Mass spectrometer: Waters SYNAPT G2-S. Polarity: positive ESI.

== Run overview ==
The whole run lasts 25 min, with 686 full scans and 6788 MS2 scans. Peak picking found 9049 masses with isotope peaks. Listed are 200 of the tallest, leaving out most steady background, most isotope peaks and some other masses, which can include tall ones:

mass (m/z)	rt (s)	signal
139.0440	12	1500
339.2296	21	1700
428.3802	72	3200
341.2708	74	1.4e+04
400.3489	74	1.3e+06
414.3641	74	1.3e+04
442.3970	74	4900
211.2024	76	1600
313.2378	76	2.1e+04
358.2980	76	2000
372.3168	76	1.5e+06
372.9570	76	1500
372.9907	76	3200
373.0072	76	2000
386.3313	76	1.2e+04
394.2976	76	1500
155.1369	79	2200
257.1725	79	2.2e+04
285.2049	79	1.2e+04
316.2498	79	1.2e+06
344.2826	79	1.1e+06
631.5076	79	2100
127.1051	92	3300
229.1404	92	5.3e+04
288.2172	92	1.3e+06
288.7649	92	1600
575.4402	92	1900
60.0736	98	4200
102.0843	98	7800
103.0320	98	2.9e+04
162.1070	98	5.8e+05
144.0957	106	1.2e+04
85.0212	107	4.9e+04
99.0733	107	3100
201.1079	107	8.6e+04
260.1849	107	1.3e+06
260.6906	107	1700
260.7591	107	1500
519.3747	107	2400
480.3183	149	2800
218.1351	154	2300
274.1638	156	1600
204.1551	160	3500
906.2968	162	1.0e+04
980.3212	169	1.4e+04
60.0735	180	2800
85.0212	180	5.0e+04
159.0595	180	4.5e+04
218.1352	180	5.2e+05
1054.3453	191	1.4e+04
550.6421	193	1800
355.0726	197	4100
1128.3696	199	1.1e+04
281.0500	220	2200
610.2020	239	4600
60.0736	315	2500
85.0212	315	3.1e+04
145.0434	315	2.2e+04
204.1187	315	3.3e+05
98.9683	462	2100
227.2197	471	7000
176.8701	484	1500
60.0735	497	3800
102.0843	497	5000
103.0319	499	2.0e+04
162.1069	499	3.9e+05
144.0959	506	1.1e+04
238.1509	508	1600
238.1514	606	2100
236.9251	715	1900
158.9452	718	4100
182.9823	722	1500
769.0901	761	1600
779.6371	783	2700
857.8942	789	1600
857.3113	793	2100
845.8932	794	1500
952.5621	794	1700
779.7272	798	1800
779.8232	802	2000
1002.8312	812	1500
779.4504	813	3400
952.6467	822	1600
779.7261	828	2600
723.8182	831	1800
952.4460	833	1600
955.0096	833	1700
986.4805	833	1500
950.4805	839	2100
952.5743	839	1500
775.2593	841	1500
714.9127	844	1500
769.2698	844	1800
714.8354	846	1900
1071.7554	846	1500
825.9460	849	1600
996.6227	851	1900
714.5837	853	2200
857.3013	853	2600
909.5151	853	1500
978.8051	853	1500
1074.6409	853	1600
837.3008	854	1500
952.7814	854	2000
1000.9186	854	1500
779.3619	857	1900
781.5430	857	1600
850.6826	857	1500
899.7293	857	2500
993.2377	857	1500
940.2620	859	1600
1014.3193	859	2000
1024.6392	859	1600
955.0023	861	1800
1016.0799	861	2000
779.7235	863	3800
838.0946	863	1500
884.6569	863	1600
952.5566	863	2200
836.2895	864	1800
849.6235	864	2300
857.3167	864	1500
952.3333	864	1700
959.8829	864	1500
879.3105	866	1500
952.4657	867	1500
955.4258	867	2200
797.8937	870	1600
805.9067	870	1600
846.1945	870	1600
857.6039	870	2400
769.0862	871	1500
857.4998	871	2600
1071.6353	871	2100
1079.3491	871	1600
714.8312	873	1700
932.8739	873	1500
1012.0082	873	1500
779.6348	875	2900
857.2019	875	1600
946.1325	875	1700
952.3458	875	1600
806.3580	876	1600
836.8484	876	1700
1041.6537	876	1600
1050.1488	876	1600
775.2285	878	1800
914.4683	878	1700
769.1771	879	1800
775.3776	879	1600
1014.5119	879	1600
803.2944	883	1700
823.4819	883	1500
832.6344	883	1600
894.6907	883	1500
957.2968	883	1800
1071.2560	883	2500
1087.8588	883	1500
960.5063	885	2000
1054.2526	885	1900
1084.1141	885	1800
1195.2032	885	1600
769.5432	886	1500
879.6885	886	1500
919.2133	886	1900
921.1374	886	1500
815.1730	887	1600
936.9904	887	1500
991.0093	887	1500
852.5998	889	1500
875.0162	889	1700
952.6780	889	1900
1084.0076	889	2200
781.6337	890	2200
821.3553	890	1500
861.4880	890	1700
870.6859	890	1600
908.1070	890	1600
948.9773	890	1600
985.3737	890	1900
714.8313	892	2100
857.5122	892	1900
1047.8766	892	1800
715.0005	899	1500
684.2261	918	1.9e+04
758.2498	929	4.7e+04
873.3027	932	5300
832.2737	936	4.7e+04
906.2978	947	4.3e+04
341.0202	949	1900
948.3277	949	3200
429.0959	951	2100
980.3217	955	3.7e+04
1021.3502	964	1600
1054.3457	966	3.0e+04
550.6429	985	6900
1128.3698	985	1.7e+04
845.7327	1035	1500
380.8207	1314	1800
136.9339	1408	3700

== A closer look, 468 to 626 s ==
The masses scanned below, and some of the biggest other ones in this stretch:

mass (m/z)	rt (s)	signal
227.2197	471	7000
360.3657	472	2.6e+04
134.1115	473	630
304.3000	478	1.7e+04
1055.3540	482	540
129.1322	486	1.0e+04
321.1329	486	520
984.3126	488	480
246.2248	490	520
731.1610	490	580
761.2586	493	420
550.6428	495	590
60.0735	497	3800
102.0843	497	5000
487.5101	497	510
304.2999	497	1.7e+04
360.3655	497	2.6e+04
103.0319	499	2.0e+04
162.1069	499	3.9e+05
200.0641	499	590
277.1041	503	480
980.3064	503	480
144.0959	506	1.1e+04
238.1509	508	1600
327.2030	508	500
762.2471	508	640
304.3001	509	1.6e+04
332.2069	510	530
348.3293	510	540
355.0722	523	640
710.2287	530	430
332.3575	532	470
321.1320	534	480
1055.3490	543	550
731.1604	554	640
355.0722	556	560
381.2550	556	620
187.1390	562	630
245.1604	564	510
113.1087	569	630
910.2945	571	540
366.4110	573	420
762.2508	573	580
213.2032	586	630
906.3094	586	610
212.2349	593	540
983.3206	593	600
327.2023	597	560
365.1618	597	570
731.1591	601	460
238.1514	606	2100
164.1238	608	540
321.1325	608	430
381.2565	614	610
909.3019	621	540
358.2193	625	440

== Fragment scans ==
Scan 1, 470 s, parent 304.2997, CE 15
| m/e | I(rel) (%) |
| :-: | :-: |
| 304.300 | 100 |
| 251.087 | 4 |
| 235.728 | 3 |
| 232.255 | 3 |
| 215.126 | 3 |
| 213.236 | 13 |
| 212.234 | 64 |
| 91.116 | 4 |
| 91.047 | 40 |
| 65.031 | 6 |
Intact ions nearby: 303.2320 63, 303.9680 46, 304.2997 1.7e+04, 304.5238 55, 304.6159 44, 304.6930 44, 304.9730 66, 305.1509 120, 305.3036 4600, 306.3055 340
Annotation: Ion formula C21H38N+; adduct and structure open. This scan alone may not settle the call. Much of the strong signal is not assigned to this ion.

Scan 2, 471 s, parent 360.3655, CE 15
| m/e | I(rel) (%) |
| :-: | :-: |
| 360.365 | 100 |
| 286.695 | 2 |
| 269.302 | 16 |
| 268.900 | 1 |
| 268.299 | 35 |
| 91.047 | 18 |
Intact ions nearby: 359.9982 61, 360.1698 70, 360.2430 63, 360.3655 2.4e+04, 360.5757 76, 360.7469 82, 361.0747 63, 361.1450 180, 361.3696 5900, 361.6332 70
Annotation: Tentatively Cetalkonium, CCCCCCCCCCCCCCCC[N+](C)(C)Cc1ccccc1 or a related isomer (C25H46N, [M]+). This scan alone may not settle the call.
Peak formulas, by exact mass:
  360.365 = precursor
  268.299 = C18H38N+ loss of C7H8

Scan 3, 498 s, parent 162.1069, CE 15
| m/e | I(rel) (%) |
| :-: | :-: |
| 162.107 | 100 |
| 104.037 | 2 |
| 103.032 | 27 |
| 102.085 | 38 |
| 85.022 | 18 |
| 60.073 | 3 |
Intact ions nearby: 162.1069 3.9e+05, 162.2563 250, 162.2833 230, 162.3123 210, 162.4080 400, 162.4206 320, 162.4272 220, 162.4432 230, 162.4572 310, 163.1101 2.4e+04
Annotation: Precursor loses C3H9N to 103.032, C2H4O2 to 102.085.

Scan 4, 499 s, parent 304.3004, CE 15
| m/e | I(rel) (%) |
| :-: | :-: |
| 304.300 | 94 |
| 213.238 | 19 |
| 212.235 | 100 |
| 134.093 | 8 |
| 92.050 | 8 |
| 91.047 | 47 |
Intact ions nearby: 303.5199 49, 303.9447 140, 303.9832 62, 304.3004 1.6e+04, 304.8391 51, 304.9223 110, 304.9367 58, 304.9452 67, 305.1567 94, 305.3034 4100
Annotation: Likely Benzododecinium, CCCCCCCCCCCC[N+](C)(C)Cc1ccccc1 or a close isomer (C21H38N, [M]+).
Peak formulas, by exact mass:
  304.300 = precursor
  212.235 = C14H30N+ loss of C7H8
Ranked candidates for C21H38N [M]+:
  0.47 Benzododecinium, CCCCCCCCCCCC[N+](C)(C)Cc1ccccc1
  0.53 other

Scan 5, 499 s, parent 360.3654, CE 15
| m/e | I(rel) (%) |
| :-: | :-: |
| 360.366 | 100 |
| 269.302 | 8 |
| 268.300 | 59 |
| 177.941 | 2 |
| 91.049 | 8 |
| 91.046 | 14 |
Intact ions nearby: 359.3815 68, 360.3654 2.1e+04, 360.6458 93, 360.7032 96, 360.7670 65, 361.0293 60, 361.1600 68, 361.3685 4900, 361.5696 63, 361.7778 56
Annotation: Tentative formulas, best first: C25H46N+ 0.12.

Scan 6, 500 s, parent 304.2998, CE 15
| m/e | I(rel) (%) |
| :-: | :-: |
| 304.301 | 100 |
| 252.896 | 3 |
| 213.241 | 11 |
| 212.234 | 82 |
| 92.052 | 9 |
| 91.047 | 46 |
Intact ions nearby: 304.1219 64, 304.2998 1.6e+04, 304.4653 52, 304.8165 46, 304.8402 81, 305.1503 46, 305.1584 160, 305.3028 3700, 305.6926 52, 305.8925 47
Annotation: Tentatively Benzododecinium, CCCCCCCCCCCC[N+](C)(C)Cc1ccccc1 or a related isomer (C21H38N, [M]+). This scan alone may not settle the call.
Peak formulas, by exact mass:
  304.301 = precursor
  212.234 = C14H30N+ loss of C7H8

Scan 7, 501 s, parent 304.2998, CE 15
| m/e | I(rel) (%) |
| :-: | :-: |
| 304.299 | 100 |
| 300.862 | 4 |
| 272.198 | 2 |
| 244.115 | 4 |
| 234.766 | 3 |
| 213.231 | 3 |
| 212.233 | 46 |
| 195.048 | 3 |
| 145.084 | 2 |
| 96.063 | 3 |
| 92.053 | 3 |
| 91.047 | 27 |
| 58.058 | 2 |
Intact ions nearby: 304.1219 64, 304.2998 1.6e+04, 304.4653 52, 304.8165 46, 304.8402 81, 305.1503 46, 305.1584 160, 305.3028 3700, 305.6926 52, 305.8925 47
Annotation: Ion formula probably C21H38N+. This scan alone may not settle the call.

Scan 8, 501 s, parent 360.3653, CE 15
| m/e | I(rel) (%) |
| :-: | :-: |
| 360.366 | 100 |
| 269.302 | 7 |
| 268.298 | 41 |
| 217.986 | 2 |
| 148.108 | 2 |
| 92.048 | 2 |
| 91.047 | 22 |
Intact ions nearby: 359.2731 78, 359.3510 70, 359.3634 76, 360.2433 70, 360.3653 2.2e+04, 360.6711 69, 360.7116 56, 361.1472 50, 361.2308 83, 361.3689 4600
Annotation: Tentatively Cetalkonium, CCCCCCCCCCCCCCCC[N+](C)(C)Cc1ccccc1 or a related isomer (C25H46N, [M]+). Likely class: Benzene and substituted derivatives. This scan alone may not settle the call.
Peak formulas, by exact mass:
  268.298 = C18H38N+ loss of C7H8

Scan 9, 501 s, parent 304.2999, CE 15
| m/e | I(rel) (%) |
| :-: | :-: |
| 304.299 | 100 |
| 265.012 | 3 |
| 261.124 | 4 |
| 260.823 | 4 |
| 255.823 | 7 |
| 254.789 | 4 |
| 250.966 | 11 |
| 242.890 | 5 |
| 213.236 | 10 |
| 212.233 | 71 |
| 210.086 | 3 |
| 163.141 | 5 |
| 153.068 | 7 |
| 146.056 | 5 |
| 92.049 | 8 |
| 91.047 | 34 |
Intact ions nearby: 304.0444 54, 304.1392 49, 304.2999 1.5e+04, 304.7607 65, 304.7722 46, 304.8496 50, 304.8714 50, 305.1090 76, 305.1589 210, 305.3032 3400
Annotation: Ion formula probably C21H38N+. This scan alone may not settle the call. Much of the strong signal is not assigned to this ion.

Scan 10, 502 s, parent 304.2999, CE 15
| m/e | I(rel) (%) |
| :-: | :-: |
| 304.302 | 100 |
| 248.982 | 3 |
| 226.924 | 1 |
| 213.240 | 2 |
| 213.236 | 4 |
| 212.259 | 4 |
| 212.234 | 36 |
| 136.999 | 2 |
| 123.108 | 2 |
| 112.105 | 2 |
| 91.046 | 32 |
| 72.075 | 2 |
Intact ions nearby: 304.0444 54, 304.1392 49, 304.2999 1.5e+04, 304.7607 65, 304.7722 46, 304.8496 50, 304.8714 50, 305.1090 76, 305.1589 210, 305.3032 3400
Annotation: Ion formula probably C21H38N+. This scan alone may not settle the call.

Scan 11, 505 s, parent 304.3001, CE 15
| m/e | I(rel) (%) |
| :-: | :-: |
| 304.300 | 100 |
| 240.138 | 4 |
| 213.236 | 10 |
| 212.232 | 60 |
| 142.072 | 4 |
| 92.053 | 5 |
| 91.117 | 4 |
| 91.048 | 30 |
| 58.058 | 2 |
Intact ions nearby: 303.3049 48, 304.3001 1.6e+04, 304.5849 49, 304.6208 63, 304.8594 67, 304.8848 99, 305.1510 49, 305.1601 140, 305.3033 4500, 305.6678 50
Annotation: Ion formula probably C21H38N+. This scan alone may not settle the call. Much of the strong signal is not assigned to this ion.

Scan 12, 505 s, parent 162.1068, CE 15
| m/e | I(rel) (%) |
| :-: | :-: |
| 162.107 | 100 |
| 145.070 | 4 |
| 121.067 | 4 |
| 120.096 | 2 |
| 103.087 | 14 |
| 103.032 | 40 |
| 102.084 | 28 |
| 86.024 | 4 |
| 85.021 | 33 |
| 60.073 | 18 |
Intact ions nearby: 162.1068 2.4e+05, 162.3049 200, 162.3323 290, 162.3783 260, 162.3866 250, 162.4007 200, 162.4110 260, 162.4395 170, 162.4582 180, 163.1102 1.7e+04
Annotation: Precursor loses C3H9N to 103.032.

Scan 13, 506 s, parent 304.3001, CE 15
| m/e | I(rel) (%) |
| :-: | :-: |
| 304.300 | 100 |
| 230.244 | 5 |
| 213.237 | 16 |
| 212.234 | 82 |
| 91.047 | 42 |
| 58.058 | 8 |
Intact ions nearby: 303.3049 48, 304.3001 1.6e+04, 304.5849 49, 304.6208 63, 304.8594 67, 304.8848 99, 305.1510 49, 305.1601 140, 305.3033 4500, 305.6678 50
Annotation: Ion formula probably C21H38N+. This scan alone may not settle the call. Much of the strong signal is not assigned to this ion.

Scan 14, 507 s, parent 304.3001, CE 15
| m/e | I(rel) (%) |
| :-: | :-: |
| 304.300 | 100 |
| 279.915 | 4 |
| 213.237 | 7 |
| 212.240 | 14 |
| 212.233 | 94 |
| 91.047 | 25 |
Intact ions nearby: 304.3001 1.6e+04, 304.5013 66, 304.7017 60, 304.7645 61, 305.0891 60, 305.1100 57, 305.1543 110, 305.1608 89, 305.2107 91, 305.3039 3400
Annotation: Ion formula C21H38N+; adduct and structure open. This scan alone may not settle the call. Much of the strong signal is not assigned to this ion.

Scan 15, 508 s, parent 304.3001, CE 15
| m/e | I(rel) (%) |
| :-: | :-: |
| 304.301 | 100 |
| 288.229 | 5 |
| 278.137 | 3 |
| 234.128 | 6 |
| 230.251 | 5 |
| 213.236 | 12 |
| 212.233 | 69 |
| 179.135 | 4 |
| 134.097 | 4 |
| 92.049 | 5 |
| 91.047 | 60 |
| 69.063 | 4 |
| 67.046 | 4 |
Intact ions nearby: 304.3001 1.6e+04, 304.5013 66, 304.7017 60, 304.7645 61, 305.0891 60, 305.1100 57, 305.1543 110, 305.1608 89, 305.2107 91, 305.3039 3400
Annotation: Ion formula probably C21H38N+. This scan alone may not settle the call. Much of the strong signal is not assigned to this ion.

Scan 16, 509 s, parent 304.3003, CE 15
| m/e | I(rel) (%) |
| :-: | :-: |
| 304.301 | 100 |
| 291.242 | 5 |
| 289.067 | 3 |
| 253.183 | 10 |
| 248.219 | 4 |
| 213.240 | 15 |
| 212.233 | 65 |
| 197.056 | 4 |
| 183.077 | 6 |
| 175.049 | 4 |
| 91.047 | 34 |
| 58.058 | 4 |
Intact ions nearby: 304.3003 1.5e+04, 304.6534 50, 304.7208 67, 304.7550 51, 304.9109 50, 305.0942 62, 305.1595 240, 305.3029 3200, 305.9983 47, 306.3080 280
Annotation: Ion formula C21H38N+; adduct and structure open. This scan alone may not settle the call. Much of the strong signal is not assigned to this ion.

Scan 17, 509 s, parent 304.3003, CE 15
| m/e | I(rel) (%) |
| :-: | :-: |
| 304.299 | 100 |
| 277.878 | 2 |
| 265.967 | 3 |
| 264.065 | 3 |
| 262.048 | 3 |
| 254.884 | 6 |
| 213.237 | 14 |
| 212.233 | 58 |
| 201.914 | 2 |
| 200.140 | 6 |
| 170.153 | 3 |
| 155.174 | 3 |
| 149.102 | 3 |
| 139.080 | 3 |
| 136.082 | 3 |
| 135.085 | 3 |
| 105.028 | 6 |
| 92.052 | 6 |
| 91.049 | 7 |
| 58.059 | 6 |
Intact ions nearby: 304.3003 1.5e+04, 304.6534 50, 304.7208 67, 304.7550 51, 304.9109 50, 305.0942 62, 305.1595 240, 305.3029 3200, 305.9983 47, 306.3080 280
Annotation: Ion formula C21H38N+; adduct and structure open. This scan alone may not settle the call.

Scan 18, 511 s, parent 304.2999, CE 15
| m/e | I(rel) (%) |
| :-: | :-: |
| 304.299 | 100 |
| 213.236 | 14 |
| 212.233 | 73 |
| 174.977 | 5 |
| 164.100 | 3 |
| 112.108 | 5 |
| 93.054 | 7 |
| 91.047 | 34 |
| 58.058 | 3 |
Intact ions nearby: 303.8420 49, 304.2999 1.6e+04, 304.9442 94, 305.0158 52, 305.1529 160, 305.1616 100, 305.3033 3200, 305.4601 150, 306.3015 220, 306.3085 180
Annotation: Ion formula C21H38N+; adduct and structure open. This scan alone may not settle the call. Much of the strong signal is not assigned to this ion.

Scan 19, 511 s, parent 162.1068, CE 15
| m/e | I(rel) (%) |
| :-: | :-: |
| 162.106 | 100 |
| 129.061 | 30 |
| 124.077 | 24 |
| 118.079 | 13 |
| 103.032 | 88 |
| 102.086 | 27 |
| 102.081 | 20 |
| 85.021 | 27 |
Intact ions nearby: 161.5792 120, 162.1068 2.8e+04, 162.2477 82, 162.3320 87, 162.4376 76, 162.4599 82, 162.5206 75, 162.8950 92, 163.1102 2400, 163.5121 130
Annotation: Precursor loses C2H4O2 to 102.086.

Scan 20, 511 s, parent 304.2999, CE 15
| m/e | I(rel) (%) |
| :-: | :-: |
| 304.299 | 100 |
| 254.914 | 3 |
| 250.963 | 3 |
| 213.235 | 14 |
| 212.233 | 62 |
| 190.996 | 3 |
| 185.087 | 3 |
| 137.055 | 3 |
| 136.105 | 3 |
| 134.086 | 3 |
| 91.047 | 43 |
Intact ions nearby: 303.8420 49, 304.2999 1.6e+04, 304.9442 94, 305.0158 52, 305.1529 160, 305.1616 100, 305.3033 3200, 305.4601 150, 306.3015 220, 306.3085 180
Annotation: Ion formula C21H38N+; adduct and structure open. This scan alone may not settle the call. Much of the strong signal is not assigned to this ion.

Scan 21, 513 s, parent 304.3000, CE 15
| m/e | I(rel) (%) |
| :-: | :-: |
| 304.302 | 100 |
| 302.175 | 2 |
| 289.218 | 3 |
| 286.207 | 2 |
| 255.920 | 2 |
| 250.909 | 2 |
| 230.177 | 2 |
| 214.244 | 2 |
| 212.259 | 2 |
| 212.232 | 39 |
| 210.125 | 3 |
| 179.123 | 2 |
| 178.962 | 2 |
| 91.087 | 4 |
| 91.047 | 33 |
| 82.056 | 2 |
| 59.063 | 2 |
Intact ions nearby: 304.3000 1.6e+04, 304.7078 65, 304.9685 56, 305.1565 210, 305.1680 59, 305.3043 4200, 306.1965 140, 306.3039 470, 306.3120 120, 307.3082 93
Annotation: Ion formula C21H38N+; adduct and structure open. This scan alone may not settle the call.

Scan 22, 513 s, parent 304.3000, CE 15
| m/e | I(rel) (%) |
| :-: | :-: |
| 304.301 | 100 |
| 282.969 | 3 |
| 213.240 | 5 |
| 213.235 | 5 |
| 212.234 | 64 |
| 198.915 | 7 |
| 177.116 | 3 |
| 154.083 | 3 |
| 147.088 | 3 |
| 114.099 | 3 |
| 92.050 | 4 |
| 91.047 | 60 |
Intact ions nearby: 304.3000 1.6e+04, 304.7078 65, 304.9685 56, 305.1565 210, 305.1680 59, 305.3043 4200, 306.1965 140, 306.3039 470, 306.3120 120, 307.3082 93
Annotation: Ion formula C21H38N+; adduct and structure open. This scan alone may not settle the call. Much of the strong signal is not assigned to this ion.

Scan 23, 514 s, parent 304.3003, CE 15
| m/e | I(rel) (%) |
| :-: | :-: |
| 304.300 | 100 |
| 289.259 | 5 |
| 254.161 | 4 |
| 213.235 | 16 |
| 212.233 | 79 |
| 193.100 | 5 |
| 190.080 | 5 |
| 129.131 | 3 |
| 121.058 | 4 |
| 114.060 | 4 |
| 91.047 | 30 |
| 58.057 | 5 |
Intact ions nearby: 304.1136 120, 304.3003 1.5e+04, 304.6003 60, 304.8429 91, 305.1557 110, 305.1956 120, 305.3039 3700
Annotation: Ion formula C21H38N+; adduct and structure open. This scan alone may not settle the call. Much of the strong signal is not assigned to this ion.

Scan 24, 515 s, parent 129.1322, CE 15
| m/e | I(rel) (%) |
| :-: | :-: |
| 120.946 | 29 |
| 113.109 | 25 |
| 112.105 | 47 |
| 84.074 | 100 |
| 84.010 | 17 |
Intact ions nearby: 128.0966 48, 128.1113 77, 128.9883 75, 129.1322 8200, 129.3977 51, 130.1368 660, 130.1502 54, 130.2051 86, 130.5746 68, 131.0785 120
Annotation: Precursor loses NH3 to 112.105, C2H7N to 84.074.

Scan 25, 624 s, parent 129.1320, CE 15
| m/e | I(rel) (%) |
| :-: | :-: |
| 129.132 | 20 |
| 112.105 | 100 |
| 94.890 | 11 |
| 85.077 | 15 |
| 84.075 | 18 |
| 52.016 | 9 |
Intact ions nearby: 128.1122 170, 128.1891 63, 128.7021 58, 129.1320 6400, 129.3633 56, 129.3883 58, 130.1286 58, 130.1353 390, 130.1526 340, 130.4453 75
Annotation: Precursor loses NH3 to 112.105, C2H7N to 84.075.

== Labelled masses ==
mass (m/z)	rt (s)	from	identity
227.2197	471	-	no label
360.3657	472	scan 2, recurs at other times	tentatively Cetalkonium or an isomer, C25H46N [M]+, usually a lab contaminant (perhaps background, or a peak's tail)
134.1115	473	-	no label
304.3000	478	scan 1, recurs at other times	probably C21H38N+ (the spectrum may be mixed) (perhaps background, or a peak's tail)
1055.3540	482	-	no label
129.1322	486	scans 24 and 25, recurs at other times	no label (perhaps background, or a peak's tail)
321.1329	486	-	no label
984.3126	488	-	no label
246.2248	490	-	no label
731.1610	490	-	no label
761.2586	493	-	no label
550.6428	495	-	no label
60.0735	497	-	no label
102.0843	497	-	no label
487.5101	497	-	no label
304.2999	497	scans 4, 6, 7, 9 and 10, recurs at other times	likely Benzododecinium or an isomer, C21H38N [M]+, usually a lab contaminant (perhaps background, or a peak's tail)
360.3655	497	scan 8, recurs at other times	tentatively Cetalkonium or an isomer, C25H46N [M]+, usually a lab contaminant (perhaps background, or a peak's tail)
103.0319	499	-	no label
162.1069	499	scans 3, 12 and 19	no label
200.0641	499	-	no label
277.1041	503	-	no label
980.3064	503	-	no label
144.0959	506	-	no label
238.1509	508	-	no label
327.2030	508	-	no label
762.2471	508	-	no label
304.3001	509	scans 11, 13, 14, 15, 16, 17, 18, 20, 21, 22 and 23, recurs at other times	tentatively C21H38N+ (the spectrum may be mixed) (perhaps background, or a peak's tail)
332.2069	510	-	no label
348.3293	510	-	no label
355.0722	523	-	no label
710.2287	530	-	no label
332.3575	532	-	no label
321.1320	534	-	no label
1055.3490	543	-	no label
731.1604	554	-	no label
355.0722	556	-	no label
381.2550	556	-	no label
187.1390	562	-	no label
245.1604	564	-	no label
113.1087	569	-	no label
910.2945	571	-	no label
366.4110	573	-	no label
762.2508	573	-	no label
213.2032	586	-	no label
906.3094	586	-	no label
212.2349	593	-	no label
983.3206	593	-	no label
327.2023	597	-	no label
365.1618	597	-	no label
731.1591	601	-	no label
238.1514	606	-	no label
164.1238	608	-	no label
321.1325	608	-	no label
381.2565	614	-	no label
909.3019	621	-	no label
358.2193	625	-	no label